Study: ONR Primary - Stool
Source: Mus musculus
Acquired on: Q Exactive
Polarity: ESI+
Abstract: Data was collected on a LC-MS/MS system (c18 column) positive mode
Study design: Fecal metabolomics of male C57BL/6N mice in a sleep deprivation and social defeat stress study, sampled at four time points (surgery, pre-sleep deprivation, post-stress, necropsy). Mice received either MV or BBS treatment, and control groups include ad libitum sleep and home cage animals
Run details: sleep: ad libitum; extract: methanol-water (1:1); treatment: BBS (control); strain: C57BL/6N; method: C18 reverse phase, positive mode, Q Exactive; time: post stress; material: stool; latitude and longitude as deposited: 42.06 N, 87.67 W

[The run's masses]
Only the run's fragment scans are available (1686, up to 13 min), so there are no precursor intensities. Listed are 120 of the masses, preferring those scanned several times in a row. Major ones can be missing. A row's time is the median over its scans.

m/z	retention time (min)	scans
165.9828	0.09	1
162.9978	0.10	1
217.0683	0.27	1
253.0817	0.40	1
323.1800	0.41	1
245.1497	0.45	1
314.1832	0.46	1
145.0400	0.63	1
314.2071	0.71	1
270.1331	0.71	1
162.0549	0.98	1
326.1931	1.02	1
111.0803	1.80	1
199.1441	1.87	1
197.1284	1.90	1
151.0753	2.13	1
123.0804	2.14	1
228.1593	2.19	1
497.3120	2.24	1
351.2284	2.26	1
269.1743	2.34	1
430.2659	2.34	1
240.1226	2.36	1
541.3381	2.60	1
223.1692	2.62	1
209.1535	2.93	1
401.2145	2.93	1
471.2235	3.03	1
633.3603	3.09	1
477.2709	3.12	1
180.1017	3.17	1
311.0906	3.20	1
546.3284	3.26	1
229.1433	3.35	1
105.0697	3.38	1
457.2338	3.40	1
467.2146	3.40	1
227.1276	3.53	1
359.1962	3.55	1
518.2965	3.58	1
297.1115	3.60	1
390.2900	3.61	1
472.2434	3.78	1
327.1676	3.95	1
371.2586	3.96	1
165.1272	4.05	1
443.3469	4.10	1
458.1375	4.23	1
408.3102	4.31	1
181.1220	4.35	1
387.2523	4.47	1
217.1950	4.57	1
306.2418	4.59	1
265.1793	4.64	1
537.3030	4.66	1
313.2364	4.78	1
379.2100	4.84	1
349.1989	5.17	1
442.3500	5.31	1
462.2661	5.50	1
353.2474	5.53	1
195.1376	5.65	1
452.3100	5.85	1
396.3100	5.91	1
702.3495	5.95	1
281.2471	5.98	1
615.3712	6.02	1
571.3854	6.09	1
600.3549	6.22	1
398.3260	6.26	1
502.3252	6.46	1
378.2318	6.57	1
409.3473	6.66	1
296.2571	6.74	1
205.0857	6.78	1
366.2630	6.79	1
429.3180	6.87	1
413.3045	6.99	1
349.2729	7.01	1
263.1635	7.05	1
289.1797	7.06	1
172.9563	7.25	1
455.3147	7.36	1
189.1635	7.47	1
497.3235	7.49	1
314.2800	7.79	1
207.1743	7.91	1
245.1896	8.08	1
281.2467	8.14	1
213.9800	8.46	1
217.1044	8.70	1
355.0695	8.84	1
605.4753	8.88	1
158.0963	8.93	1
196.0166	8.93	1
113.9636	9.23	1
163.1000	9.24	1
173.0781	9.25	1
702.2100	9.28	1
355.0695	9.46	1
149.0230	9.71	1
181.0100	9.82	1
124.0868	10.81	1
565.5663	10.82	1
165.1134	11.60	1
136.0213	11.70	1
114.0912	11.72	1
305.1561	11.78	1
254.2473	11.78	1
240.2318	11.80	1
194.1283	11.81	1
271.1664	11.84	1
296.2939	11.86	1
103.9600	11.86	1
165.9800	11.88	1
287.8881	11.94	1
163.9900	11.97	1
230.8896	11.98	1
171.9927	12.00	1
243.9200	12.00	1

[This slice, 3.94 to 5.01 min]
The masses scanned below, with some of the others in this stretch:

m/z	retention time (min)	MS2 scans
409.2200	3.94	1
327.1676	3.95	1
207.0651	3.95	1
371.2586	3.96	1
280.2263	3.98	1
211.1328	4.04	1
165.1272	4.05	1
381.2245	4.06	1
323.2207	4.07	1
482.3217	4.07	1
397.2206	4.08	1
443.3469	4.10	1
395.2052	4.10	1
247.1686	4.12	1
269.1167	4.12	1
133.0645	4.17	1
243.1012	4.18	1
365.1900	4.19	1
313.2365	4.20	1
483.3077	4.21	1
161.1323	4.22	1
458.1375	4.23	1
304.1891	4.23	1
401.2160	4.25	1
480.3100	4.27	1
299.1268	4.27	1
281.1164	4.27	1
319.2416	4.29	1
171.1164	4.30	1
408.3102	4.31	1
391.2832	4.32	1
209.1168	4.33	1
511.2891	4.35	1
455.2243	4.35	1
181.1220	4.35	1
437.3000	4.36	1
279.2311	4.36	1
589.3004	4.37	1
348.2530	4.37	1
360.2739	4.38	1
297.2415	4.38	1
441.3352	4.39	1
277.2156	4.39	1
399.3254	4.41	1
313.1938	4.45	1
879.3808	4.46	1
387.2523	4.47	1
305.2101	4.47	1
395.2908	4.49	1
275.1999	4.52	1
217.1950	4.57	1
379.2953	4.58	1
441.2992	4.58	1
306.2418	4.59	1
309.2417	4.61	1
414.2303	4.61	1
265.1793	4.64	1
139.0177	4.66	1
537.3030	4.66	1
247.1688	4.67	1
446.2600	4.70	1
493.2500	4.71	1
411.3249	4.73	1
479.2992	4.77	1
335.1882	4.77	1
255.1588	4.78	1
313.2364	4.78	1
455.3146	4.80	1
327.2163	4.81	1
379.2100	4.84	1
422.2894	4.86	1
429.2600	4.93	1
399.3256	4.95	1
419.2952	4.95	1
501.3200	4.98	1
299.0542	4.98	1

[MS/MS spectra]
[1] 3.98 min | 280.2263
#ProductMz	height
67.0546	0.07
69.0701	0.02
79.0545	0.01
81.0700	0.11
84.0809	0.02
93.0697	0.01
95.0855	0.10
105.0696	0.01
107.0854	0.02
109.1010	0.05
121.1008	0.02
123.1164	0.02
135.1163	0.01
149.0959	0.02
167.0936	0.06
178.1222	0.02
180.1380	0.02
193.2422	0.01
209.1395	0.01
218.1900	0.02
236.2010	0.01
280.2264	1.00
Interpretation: Best ion formula, uncertain: C17H30NO2+. (p = 0.65).
Peaks: 280.2264: C17H30NO2+ (precursor) | 236.2010: C15H26NO+ (loss of C2H4O) | 218.1900: C15H24N+ (loss of C2H6O2) | 180.1380: C11H18NO+ | 178.1222: C11H16NO+ | 167.0936: C9H13NO2+• | 149.0959: C10H13O+ | 135.1163: C10H15+ | 123.1164: C9H15+ | 121.1008: C9H13+ | 109.1010: C8H13+ | 107.0854: C8H11+ | 105.0696: C8H9+ | 95.0855: C7H11+ | 93.0697: C7H9+ | 84.0809: C5H10N+ | 81.0700: C6H9+ | 79.0545: C6H7+ | 69.0701: C5H9+ | 67.0546: C5H7+

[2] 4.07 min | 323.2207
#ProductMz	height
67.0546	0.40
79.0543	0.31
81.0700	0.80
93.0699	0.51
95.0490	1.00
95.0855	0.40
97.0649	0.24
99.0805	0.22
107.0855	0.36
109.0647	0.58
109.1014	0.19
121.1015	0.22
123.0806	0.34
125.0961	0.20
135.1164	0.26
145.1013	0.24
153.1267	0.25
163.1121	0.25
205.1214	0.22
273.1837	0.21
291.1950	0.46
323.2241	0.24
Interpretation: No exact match. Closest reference: FA 18:3;O2 ([M+H-H2O]+ 293.2111), shifted by +30.0106 (+CH2O). (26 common, 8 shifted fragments) Ion formula C19H31O4+. The link is tentative.
Peaks: 323.2241: C19H31O4+ (precursor) | 163.1121: C11H15O+ | 153.1267: C10H17O+ | 145.1013: C11H13+ | 135.1164: C10H15+ | 125.0961: C8H13O+ | 123.0806: C8H11O+ | 121.1015: C9H13+ | 109.1014: C8H13+ | 109.0647: C7H9O+ | 107.0855: C8H11+ | 99.0805: C6H11O+ | 97.0649: C6H9O+ | 95.0855: C7H11+ | 95.0490: C6H7O+ | 93.0699: C7H9+ | 81.0700: C6H9+ | 79.0543: C6H7+ | 67.0546: C5H7+

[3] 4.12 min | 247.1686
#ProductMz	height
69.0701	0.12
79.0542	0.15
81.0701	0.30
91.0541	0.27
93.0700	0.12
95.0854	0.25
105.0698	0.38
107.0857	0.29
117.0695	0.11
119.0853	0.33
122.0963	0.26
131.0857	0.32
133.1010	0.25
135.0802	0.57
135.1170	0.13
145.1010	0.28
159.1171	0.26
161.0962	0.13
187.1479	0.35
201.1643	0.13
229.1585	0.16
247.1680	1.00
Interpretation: Composition C16H23O2+; not identified further. (p = 1.00).
Peaks: 247.1680: C16H23O2+ (precursor) | 229.1585: C16H21O+ (loss of H2O) | 201.1643: C15H21+ (loss of CH2O2) | 187.1479: C14H19+ (loss of C2H4O2) | 161.0962: C11H13O+ (loss of C5H10O) | 159.1171: C12H15+ (loss of C4H8O2) | 145.1010: C11H13+ | 135.1170: C10H15+ | 135.0802: C9H11O+ | 133.1010: C10H13+ | 131.0857: C10H11+ | 119.0853: C9H11+ | 117.0695: C9H9+ | 107.0857: C8H11+ | 105.0698: C8H9+ | 95.0854: C7H11+ | 93.0700: C7H9+ | 91.0541: C7H7+ | 81.0701: C6H9+ | 79.0542: C6H7+ | 69.0701: C5H9+

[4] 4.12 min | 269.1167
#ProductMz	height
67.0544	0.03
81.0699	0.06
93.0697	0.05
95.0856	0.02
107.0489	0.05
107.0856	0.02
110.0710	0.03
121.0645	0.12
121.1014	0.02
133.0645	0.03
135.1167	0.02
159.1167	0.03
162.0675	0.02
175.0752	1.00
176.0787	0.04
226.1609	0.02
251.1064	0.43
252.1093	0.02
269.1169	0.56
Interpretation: Composition C17H17O3+; not identified further. (p = 1.00).
Peaks: 269.1169: C17H17O3+ (precursor) | 251.1064: C17H15O2+ (loss of H2O) | 175.0752: C11H11O2+ (loss of C6H6O) | 121.0645: C8H9O+ | 107.0489: C7H7O+ | 93.0697: C7H9+ | 81.0699: C6H9+

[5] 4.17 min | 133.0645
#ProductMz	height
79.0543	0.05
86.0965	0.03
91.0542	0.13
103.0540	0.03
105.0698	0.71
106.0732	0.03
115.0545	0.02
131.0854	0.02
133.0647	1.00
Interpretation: Composition C9H9O+; not identified further. (p = 1.00).
Peaks: 133.0647: C9H9O+ (precursor) | 105.0698: C8H9+ (loss of CO) | 103.0540: C8H7+ (loss of CH2O) | 91.0542: C7H7+ (loss of C2H2O) | 79.0543: C6H7+ (loss of C3H2O)

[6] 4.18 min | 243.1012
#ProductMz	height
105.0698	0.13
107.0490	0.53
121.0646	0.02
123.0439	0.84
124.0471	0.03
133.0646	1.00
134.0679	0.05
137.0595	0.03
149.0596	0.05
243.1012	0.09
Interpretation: [M+H]+, C15H14O3, Oc1ccc(C2COc3cc(O)ccc3C2)cc1, Equol [level 2]. Belongs to Isoflavonoids.
Peaks: 243.1012: C15H15O3+ (precursor) | 149.0596: C9H9O2+ from *C1COc2cc(O)ccc2C1 | 137.0595: C8H9O2+ | 133.0646: C9H9O+ | 123.0439: C7H7O2+ | 121.0646: C8H9O+ | 107.0490: C7H7O+ hydroxybenzyl | 105.0698: C8H9+

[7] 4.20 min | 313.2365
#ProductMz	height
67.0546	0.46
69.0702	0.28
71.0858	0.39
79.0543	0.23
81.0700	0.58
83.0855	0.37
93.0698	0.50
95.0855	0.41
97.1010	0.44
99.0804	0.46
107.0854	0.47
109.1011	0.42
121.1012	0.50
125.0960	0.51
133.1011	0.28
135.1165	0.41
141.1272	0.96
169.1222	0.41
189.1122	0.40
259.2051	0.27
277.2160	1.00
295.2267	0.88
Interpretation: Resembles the [M+H]+ spectrum of FA 18:2;O (m/z 297.2424); the precursor differs by +O. (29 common, 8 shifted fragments) Ion C18H33O4+, neutral C18H32O4. The formula is firmer than the structure.
Peaks: 295.2267: C18H31O3+ (loss of H2O) | 277.2160: C18H29O2+ (loss of 2 H2O) | 259.2051: C18H27O+ (loss of 3 H2O) | 189.1122: C9H17O4+ | 169.1222: C10H17O2+ | 135.1165: C10H15+ | 133.1011: C10H13+ | 125.0960: C8H13O+ | 121.1012: C9H13+ | 109.1011: C8H13+ | 107.0854: C8H11+ | 99.0804: C6H11O+ | 97.1010: C7H13+ | 95.0855: C7H11+ | 93.0698: C7H9+ | 83.0855: C6H11+ | 81.0700: C6H9+ | 79.0543: C6H7+ | 71.0858: C5H11+ | 69.0702: C5H9+ | 67.0546: C5H7+

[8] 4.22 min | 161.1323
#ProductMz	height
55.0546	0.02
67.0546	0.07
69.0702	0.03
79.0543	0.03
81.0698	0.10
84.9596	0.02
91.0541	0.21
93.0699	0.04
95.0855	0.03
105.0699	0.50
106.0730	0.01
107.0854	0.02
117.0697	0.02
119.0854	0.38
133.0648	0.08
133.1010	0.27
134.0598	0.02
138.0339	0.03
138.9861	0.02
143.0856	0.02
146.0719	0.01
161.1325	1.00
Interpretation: Composition C12H17+; not identified further. (p = 0.99).
Peaks: 161.1325: C12H17+ (precursor) | 133.1010: C10H13+ (loss of C2H4) | 119.0854: C9H11+ (loss of C3H6) | 107.0854: C8H11+ (loss of C4H6) | 105.0699: C8H9+ (loss of C4H8) | 95.0855: C7H11+ (loss of C5H6) | 93.0699: C7H9+ (loss of C5H8) | 91.0541: C7H7+ (loss of C5H10) | 81.0698: C6H9+ (loss of C6H8) | 79.0543: C6H7+ (loss of C6H10) | 69.0702: C5H9+ (loss of C7H8) | 67.0546: C5H7+ (loss of C7H10) | 55.0546: C4H7+

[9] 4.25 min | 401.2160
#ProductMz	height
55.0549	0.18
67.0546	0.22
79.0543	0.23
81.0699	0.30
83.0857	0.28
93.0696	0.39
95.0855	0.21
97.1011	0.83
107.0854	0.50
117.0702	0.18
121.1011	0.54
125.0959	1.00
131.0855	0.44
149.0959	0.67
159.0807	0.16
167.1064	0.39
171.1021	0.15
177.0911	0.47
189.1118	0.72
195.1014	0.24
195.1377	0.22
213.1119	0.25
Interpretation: Likely formula C20H32O8 ([M+H]+, ion C20H33O8+). (p = 0.92).
Peaks: 213.1119: C11H17O4+ | 195.1377: C12H19O2+ | 195.1014: C11H15O3+ | 189.1118: C9H17O4+ | 177.0911: C11H13O2+ | 171.1021: C9H15O3+ | 167.1064: C10H15O2+ | 159.0807: C11H11O+ | 149.0959: C10H13O+ | 131.0855: C10H11+ | 125.0959: C8H13O+ | 121.1011: C9H13+ | 117.0702: C9H9+ | 107.0854: C8H11+ | 97.1011: C7H13+ | 95.0855: C7H11+ | 93.0696: C7H9+ | 83.0857: C6H11+ | 81.0699: C6H9+ | 79.0543: C6H7+ | 67.0546: C5H7+ | 55.0549: C4H7+

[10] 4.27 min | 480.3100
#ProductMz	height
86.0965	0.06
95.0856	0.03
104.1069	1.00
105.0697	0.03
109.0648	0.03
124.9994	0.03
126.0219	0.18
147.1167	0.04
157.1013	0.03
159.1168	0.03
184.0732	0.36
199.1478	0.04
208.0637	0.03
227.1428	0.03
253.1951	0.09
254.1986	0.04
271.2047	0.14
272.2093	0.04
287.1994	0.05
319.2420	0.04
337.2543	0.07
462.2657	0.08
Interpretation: lysophosphatidylcholine; LPC 15:1; C23H46NO7P; [M+H]+.
Peaks: 253.1951: C19H25+ | 184.0732: C5H15NO4P+ | 104.1069: C5H14NO+ | 86.0965: C5H12N+

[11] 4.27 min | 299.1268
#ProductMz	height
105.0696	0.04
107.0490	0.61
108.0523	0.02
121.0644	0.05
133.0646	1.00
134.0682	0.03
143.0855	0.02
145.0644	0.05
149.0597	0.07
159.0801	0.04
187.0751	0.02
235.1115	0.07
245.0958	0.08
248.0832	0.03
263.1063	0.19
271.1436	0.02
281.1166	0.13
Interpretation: C18H18O4, seen as [M+H]+. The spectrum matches Enterolactone, O1CC(Cc2cccc(O)c2)C(Cc2cccc(O)c2)C1=O (MSI level 2). Class: Furanoid lignans.
Peaks: 281.1166: C18H17O3+ (loss of H2O) | 263.1063: C18H15O2+ (loss of 2 H2O) | 245.0958: C18H13O+ (loss of 3 H2O) | 235.1115: C17H15O+ (loss of CH2O2 + H2O) | 187.0751: C12H11O2+ | 159.0801: C11H11O+ | 149.0597: C9H9O2+ | 145.0644: C10H9O+ | 133.0646: C9H9O+ | 121.0644: C8H9O+ | 107.0490: C7H7O+ from *Cc1cccc(O)c1 | 105.0696: C8H9+

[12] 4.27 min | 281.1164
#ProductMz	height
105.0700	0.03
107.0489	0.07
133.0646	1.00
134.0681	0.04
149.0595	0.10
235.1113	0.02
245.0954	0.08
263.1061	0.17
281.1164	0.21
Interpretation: Comes out with scan 11, and together they fit one molecule, C18H18O4, as [M+H]+ there and [M+H-H2O]+ here. The ion is then C18H17O3+.
Peaks: 281.1164: C18H17O3+ (precursor) | 263.1061: C18H15O2+ (loss of H2O) | 245.0954: C18H13O+ (loss of 2 H2O) | 149.0595: C9H9O2+ | 133.0646: C9H9O+ | 107.0489: C7H7O+

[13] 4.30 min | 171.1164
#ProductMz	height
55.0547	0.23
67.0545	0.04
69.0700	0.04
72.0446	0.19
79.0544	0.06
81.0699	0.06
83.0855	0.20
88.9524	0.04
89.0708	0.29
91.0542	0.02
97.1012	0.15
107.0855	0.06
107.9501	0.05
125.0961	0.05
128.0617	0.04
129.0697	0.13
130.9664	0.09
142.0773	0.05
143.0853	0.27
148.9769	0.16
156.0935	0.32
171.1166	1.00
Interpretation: Composition C13H15+; not identified further. (p = 0.98).
Peaks: 171.1166: C13H15+ (precursor) | 156.0935: C12H12+• | 143.0853: C11H11+ (loss of C2H4) | 142.0773: C11H10+• | 129.0697: C10H9+ (loss of C3H6) | 128.0617: C10H8+• | 107.0855: C8H11+ (loss of C5H4) | 91.0542: C7H7+ (loss of C6H8) | 83.0855: C6H11+ (loss of C7H4) | 81.0699: C6H9+ (loss of C7H6) | 79.0544: C6H7+ (loss of C7H8) | 69.0700: C5H9+ | 67.0545: C5H7+ | 55.0547: C4H7+

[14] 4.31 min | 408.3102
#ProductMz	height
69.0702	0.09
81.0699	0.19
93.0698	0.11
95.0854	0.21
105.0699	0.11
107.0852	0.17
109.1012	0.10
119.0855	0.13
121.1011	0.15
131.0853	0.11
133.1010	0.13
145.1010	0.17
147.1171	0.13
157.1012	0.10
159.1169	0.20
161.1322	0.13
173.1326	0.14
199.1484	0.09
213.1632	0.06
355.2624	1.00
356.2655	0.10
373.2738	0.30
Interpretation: Composition C24H42NO4+; not identified further. (p = 1.00). Class: Steroids and steroid derivatives.
Peaks: 373.2738: C24H37O3+ (loss of H2O + NH3) | 355.2624: C24H35O2+ (loss of 2 H2O + NH3) | 213.1632: C16H21+ | 199.1484: C15H19+ | 173.1326: C13H17+ | 161.1322: C12H17+ | 159.1169: C12H15+ | 157.1012: C12H13+ | 147.1171: C11H15+ | 145.1010: C11H13+ | 133.1010: C10H13+ | 131.0853: C10H11+ | 121.1011: C9H13+ | 119.0855: C9H11+ | 109.1012: C8H13+ | 107.0852: C8H11+ | 105.0699: C8H9+ | 95.0854: C7H11+ | 93.0698: C7H9+ | 81.0699: C6H9+ | 69.0702: C5H9+
Candidates for C24H38O4 [M+NH4]+, with the chance of each: Apocholic acid, CC(CCC(=O)O)C1CCC2=C3CCC4CC(O)CCC4(C)C3CC(O)C21C (37%) | 7alpha-hydroxy-3-oxo-5beta-cholan-24-oate, CC(CCC(=O)O)C1CCC2C3C(O)CC4CC(=O)CCC4(C)C3CCC12C (7%) | something else (56%)

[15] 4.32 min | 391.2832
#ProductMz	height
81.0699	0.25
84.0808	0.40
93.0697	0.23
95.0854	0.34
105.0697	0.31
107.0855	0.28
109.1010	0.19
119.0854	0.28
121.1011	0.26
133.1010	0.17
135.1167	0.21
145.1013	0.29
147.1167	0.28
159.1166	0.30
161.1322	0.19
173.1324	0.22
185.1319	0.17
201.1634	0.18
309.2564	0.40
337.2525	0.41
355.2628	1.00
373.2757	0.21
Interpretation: C24H40O5, seen as [M+H-H2O]+. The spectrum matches cholic acid, CC(CCC(=O)O)C1CCC2C3C(O)CC4CC(O)CCC4(C)C3CC(O)C12C (MSI level 2). Class: Lipids and lipid-like molecules > Steroids and steroid derivatives.
Peaks: 355.2628: C24H35O2+ (loss of 2 H2O) | 337.2525: C24H33O+ (loss of 3 H2O) | 309.2564: C23H33+ | 201.1634: C15H21+ | 185.1319: C14H17+ | 173.1324: C13H17+ | 161.1322: C12H17+ | 159.1166: C12H15+ | 147.1167: C11H15+ | 145.1013: C11H13+ | 135.1167: C10H15+ | 133.1010: C10H13+ | 121.1011: C9H13+ | 119.0854: C9H11+ | 109.1010: C8H13+ | 107.0855: C8H11+ | 105.0697: C8H9+ | 95.0854: C7H11+ | 93.0697: C7H9+ | 81.0699: C6H9+

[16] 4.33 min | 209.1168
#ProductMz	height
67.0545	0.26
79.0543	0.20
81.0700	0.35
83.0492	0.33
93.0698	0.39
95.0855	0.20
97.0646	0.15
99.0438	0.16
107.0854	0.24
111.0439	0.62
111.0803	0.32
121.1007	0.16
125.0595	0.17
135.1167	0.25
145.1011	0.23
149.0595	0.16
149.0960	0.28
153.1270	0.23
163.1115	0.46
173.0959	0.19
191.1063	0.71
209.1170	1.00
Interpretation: Composition C12H17O3+; not identified further. (p = 1.00).
Peaks: 209.1170: C12H17O3+ (precursor) | 191.1063: C12H15O2+ (loss of H2O) | 173.0959: C12H13O+ (loss of 2 H2O) | 163.1115: C11H15O+ (loss of CH2O2) | 153.1270: C10H17O+ (loss of C2O2) | 149.0960: C10H13O+ (loss of C2H4O2) | 149.0595: C9H9O2+ (loss of C3H8O) | 145.1011: C11H13+ (loss of CH2O2 + H2O) | 135.1167: C10H15+ (loss of C2H2O3) | 125.0595: C7H9O2+ (loss of C5H8O) | 121.1007: C9H13+ (loss of C3H4O3) | 111.0803: C7H11O+ (loss of C5H6O2) | 111.0439: C6H7O2+ (loss of C6H10O) | 107.0854: C8H11+ | 99.0438: C5H7O2+ | 97.0646: C6H9O+ | 95.0855: C7H11+ | 93.0698: C7H9+ | 83.0492: C5H7O+ | 81.0700: C6H9+ | 79.0543: C6H7+ | 67.0545: C5H7+

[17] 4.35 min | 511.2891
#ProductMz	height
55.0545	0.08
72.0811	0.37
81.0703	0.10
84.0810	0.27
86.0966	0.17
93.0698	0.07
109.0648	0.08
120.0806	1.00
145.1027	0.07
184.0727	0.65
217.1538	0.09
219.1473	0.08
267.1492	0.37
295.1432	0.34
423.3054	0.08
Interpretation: Fragments with one fitting formula: 120.0806 C8H10N+, 109.0648 C7H9O+, 93.0698 C7H9+, 86.0966 C5H12N+, 84.0810 C5H10N+, 81.0703 C6H9+, 72.0811 C4H10N+, 55.0545 C4H7+. No formula scored well. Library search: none.

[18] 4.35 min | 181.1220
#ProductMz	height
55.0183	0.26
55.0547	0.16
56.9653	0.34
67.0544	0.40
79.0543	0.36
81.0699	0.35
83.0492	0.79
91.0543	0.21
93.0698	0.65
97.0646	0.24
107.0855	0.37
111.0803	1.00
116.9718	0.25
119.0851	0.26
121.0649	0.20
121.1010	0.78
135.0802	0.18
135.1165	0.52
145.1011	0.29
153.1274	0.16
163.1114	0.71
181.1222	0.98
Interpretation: Composition C11H17O2+; not identified further. (p = 1.00).
Peaks: 181.1222: C11H17O2+ (precursor) | 163.1114: C11H15O+ (loss of H2O) | 153.1274: C10H17O+ (loss of CO) | 145.1011: C11H13+ (loss of 2 H2O) | 135.1165: C10H15+ (loss of CH2O2) | 135.0802: C9H11O+ (loss of C2H6O) | 121.1010: C9H13+ (loss of C2H4O2) | 121.0649: C8H9O+ (loss of C3H8O) | 119.0851: C9H11+ (loss of C2H6O2) | 111.0803: C7H11O+ (loss of C4H6O) | 107.0855: C8H11+ (loss of C3H6O2) | 97.0646: C6H9O+ (loss of C5H8O) | 93.0698: C7H9+ (loss of C4H8O2) | 91.0543: C7H7+ (loss of C4H10O2) | 83.0492: C5H7O+ (loss of C6H10O) | 81.0699: C6H9+ | 79.0543: C6H7+ | 67.0544: C5H7+ | 55.0547: C4H7+ | 55.0183: C3H3O+

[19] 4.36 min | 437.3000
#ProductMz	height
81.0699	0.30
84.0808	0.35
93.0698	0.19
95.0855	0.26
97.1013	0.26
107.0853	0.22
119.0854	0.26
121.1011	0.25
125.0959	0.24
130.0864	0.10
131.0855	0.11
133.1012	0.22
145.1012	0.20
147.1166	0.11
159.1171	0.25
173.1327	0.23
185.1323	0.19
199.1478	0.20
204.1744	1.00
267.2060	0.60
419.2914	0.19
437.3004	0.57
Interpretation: Ion C24H41N2O5+; neutral C24H40N2O5, RDBE 6; structure open.
Peaks: 437.3004: C24H41N2O5+ (precursor) | 419.2914: C24H39N2O4+ (loss of H2O) | 267.2060: C15H27N2O2+ | 204.1744: C14H22N+ | 199.1478: C15H19+ | 185.1323: C14H17+ | 173.1327: C13H17+ | 159.1171: C12H15+ | 147.1166: C11H15+ | 145.1012: C11H13+ | 133.1012: C10H13+ | 131.0855: C10H11+ | 130.0864: C6H12NO2+ | 125.0959: C8H13O+ | 121.1011: C9H13+ | 119.0854: C9H11+ | 107.0853: C8H11+ | 97.1013: C7H13+ | 95.0855: C7H11+ | 93.0698: C7H9+ | 84.0808: C5H10N+ | 81.0699: C6H9+

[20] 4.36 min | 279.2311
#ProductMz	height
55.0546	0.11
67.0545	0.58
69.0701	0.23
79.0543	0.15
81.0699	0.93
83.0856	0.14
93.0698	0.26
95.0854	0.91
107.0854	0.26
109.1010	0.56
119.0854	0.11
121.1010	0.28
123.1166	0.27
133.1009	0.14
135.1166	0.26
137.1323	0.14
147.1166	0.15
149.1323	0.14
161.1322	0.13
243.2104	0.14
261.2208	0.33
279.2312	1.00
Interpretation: Composition C18H31O2+; not identified further. (p = 1.00). Class: Fatty Acyls.
Peaks: 279.2312: C18H31O2+ (precursor) | 261.2208: C18H29O+ (loss of H2O) | 243.2104: C18H27+ (loss of 2 H2O) | 161.1322: C12H17+ | 149.1323: C11H17+ | 147.1166: C11H15+ | 137.1323: C10H17+ | 135.1166: C10H15+ | 133.1009: C10H13+ | 123.1166: C9H15+ | 121.1010: C9H13+ | 119.0854: C9H11+ | 109.1010: C8H13+ | 107.0854: C8H11+ | 95.0854: C7H11+ | 93.0698: C7H9+ | 83.0856: C6H11+ | 81.0699: C6H9+ | 79.0543: C6H7+ | 69.0701: C5H9+ | 67.0545: C5H7+ | 55.0546: C4H7+

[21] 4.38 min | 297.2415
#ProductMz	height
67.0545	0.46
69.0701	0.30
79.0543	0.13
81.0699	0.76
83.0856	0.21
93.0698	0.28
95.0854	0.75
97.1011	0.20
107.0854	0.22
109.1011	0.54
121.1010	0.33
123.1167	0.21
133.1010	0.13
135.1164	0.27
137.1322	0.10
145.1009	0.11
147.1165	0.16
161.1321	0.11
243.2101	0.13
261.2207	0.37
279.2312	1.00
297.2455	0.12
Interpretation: A weak lead: FA 18:1;O2, C18H34O4, [M+H-H2O]+. (p = 0.55).
Peaks: 297.2455: C18H33O3+ (precursor) | 279.2312: C18H31O2+ (loss of H2O) | 261.2207: C18H29O+ (loss of 2 H2O) | 243.2101: C18H27+ (loss of 3 H2O) | 161.1321: C12H17+ | 147.1165: C11H15+ | 145.1009: C11H13+ | 137.1322: C10H17+ | 135.1164: C10H15+ | 133.1010: C10H13+ | 123.1167: C9H15+ | 121.1010: C9H13+ | 109.1011: C8H13+ | 107.0854: C8H11+ | 97.1011: C7H13+ | 95.0854: C7H11+ | 93.0698: C7H9+ | 83.0856: C6H11+ | 81.0699: C6H9+ | 79.0543: C6H7+ | 69.0701: C5H9+ | 67.0545: C5H7+

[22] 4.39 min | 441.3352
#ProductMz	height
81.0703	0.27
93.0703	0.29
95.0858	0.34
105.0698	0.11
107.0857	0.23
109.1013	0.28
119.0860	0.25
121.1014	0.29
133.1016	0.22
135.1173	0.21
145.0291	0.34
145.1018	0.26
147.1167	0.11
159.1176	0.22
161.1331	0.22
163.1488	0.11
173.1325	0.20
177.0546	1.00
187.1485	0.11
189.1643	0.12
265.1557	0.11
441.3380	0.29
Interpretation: Composition C29H45O3+; not identified further. (p = 0.99).
Peaks: 441.3380: C29H45O3+ (precursor) | 189.1643: C14H21+ | 187.1485: C14H19+ | 177.0546: C10H9O3+ | 173.1325: C13H17+ | 163.1488: C12H19+ | 161.1331: C12H17+ | 159.1176: C12H15+ | 147.1167: C11H15+ | 145.1018: C11H13+ | 145.0291: C9H5O2+ | 135.1173: C10H15+ | 133.1016: C10H13+ | 121.1014: C9H13+ | 119.0860: C9H11+ | 109.1013: C8H13+ | 107.0857: C8H11+ | 105.0698: C8H9+ | 95.0858: C7H11+ | 93.0703: C7H9+ | 81.0703: C6H9+

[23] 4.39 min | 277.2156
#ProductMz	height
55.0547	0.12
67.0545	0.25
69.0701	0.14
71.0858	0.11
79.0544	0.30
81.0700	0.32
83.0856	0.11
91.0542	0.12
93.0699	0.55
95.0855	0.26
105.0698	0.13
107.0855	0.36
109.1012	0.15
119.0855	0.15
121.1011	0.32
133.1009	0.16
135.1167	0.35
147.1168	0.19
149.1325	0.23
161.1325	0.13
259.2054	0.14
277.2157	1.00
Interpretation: Composition C18H29O2+; not identified further. (p = 1.00).
Peaks: 277.2157: C18H29O2+ (precursor) | 259.2054: C18H27O+ (loss of H2O) | 161.1325: C12H17+ | 149.1325: C11H17+ | 147.1168: C11H15+ | 135.1167: C10H15+ | 133.1009: C10H13+ | 121.1011: C9H13+ | 119.0855: C9H11+ | 109.1012: C8H13+ | 107.0855: C8H11+ | 105.0698: C8H9+ | 95.0855: C7H11+ | 93.0699: C7H9+ | 91.0542: C7H7+ | 83.0856: C6H11+ | 81.0700: C6H9+ | 79.0544: C6H7+ | 71.0858: C5H11+ | 69.0701: C5H9+ | 67.0545: C5H7+ | 55.0547: C4H7+

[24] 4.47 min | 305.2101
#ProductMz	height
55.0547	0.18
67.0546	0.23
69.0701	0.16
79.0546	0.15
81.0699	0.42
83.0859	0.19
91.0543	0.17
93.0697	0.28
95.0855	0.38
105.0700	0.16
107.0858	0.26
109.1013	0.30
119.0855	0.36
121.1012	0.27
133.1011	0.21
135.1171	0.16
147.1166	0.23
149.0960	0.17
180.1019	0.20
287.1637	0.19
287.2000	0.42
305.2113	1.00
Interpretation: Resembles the [M+H-H2O]+ spectrum of FA 18:4;O (m/z 275.2006); the precursor differs by +CH2O. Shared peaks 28, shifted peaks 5. That gives C19H29O3+. Treat the relationship as a lead only.
Peaks: 305.2113: C19H29O3+ (precursor) | 287.2000: C19H27O2+ (loss of H2O) | 149.0960: C10H13O+ | 147.1166: C11H15+ | 135.1171: C10H15+ | 133.1011: C10H13+ | 121.1012: C9H13+ | 119.0855: C9H11+ | 109.1013: C8H13+ | 107.0858: C8H11+ | 105.0700: C8H9+ | 95.0855: C7H11+ | 93.0697: C7H9+ | 91.0543: C7H7+ | 83.0859: C6H11+ | 81.0699: C6H9+ | 79.0546: C6H7+ | 69.0701: C5H9+ | 67.0546: C5H7+ | 55.0547: C4H7+

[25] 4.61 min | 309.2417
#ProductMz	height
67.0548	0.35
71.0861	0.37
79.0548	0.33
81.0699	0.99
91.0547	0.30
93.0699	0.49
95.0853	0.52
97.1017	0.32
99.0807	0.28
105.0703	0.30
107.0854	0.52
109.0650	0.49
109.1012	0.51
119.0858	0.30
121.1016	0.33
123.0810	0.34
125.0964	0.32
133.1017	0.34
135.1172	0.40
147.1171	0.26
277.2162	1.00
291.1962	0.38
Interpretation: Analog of FA 18:3;O; mass difference +14.0157, +CH2. 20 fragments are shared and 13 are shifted. That gives C19H32O3 ([M+H]+). Probably one more CH2 (methylated form or homolog); the site is not known. The link is tentative.
Peaks: 277.2162: C18H29O2+ (loss of CH4O) | 147.1171: C11H15+ | 135.1172: C10H15+ | 133.1017: C10H13+ | 125.0964: C8H13O+ | 123.0810: C8H11O+ | 121.1016: C9H13+ | 119.0858: C9H11+ | 109.1012: C8H13+ | 109.0650: C7H9O+ | 107.0854: C8H11+ | 105.0703: C8H9+ | 99.0807: C6H11O+ | 97.1017: C7H13+ | 95.0853: C7H11+ | 93.0699: C7H9+ | 91.0547: C7H7+ | 81.0699: C6H9+ | 79.0548: C6H7+ | 71.0861: C5H11+ | 67.0548: C5H7+

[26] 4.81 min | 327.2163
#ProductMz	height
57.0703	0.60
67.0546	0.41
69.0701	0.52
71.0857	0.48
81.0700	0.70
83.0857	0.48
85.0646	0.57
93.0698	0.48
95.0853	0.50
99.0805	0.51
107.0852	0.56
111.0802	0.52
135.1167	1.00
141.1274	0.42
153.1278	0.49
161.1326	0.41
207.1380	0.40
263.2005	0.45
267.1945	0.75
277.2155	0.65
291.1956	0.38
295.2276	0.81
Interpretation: Best ion formula, uncertain: C18H31O5+. (p = 0.77).
Peaks: 291.1956: C18H27O3+ (loss of 2 H2O) | 267.1945: C16H27O3+ (loss of C2H4O2) | 263.2005: C17H27O2+ (loss of CH2O2 + H2O) | 207.1380: C13H19O2+ | 161.1326: C12H17+ | 153.1278: C10H17O+ | 141.1274: C9H17O+ | 135.1167: C10H15+ | 111.0802: C7H11O+ | 107.0852: C8H11+ | 99.0805: C6H11O+ | 95.0853: C7H11+ | 93.0698: C7H9+ | 85.0646: C5H9O+ | 83.0857: C6H11+ | 81.0700: C6H9+ | 71.0857: C5H11+ | 69.0701: C5H9+ | 67.0546: C5H7+ | 57.0703: C4H9+

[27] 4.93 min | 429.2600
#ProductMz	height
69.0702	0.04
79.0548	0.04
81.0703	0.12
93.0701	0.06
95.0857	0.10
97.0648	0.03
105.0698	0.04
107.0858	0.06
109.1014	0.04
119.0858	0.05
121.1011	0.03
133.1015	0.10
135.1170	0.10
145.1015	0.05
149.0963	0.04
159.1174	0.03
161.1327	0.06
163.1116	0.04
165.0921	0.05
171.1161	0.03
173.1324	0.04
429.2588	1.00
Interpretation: Best ion formula, uncertain: C24H38NaO5+. (p = 0.53).
Peaks: 429.2588: C24H38NaO5+ (precursor) | 173.1324: C13H17+ | 171.1161: C13H15+ | 163.1116: C11H15O+ | 161.1327: C12H17+ | 159.1174: C12H15+ | 149.0963: C10H13O+ | 145.1015: C11H13+ | 135.1170: C10H15+ | 133.1015: C10H13+ | 121.1011: C9H13+ | 119.0858: C9H11+ | 109.1014: C8H13+ | 107.0858: C8H11+ | 105.0698: C8H9+ | 97.0648: C6H9O+ | 95.0857: C7H11+ | 93.0701: C7H9+ | 81.0703: C6H9+ | 79.0548: C6H7+ | 69.0702: C5H9+

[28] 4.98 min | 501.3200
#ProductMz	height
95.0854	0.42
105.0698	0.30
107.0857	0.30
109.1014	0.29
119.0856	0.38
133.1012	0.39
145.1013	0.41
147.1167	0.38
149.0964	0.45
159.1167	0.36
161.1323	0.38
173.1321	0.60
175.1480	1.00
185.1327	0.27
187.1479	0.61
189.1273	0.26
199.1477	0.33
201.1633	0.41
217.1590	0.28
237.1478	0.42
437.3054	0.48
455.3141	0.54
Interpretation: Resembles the [M+H]+ spectrum of ilexgeninA (CC1CCC2(C(=O)O)CCC3(C)C(=CCC4C5(C)CCC(O)C(C)(C(=O)O)C5CCC43C)C2C1(C)O, m/z 503.3367); the precursor differs by -H2. (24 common, 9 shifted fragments) So [M+H]+ of C30H44O6. Treat the relationship as a lead only.
Peaks: 437.3054: C29H41O3+ (loss of CH2O2 + H2O) | 217.1590: C15H21O+ | 201.1633: C15H21+ | 199.1477: C15H19+ | 187.1479: C14H19+ | 185.1327: C14H17+ | 175.1480: C13H19+ | 173.1321: C13H17+ | 161.1323: C12H17+ | 159.1167: C12H15+ | 147.1167: C11H15+ | 145.1013: C11H13+ | 133.1012: C10H13+ | 119.0856: C9H11+ | 109.1014: C8H13+ | 107.0857: C8H11+ | 105.0698: C8H9+ | 95.0854: C7H11+

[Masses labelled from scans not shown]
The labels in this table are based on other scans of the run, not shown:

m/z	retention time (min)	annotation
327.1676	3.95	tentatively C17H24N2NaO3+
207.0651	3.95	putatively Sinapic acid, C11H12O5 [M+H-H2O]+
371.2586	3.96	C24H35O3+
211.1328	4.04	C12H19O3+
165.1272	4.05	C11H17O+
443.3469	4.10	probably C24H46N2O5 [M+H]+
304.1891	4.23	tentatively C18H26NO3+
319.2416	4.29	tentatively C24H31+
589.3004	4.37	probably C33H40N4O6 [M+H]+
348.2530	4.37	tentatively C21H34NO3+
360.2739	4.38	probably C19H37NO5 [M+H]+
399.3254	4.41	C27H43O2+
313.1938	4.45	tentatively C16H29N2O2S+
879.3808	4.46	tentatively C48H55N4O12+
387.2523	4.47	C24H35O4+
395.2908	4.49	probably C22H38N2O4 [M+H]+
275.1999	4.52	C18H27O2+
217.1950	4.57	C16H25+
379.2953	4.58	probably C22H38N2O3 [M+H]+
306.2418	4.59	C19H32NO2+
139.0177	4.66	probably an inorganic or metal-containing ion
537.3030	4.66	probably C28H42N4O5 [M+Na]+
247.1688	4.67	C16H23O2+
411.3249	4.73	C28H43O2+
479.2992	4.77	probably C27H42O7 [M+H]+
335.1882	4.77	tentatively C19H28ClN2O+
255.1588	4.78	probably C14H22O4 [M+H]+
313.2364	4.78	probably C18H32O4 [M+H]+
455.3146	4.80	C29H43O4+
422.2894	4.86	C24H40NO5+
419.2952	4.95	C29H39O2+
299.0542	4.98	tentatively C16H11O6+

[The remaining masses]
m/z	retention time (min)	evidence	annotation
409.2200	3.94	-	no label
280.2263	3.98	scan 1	tentatively C17H30NO2+
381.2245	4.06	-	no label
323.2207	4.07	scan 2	C19H31O4+
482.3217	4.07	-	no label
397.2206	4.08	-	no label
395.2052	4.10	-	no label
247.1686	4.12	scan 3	C16H23O2+
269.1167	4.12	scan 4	C17H17O3+
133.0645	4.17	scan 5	C9H9O+
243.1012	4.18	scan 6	putatively Equol, C15H14O3 [M+H]+
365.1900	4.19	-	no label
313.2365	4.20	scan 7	probably C18H32O4 [M+H]+
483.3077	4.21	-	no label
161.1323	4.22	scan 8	C12H17+
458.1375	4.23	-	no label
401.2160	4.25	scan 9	probably C20H32O8 [M+H]+
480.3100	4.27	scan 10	LPC 15:1, C23H46NO7P [M+H]+
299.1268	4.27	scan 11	putatively Enterolactone, C18H18O4 [M+H]+
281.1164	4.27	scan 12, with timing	probably [M+H-H2O]+ of the molecule that gives 299.1268 (putatively Enterolactone)
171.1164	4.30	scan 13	C13H15+
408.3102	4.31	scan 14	C24H42NO4+
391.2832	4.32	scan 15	putatively cholic acid, C24H40O5 [M+H-H2O]+
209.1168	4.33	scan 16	C12H17O3+
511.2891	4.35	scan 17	no label
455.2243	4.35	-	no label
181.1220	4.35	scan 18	C11H17O2+
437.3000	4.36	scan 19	C24H41N2O5+
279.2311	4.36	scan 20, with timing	probably [M+H-2H2O]+ of the molecule that gives 297.2415 (tentatively FA 18:1;O2)
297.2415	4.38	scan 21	tentatively FA 18:1;O2, C18H34O4 [M+H-H2O]+
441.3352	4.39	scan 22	C29H45O3+
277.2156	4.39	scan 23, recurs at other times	C18H29O2+ (perhaps background, or a peak's tail)
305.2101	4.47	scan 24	C19H29O3+
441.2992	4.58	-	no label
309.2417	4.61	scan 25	probably C19H32O3 [M+H]+
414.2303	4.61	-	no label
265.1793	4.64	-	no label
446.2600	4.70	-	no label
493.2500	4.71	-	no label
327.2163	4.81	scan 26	tentatively C18H31O5+
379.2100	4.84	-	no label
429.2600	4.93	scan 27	tentatively C24H38NaO5+
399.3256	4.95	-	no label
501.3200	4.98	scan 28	probably C30H44O6 [M+H]+

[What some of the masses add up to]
- At 4.27 min, 2 masses probably come from one molecule, putatively Enterolactone (C18H18O4): 299.1268 [M+H]+ and 281.1164 [M+H-H2O]+.
- At 4.38 min, 2 masses probably come from one molecule, tentatively FA 18:1;O2 (C18H34O4): 297.2415 [M+H-H2O]+ and 279.2311 [M+H-2H2O]+.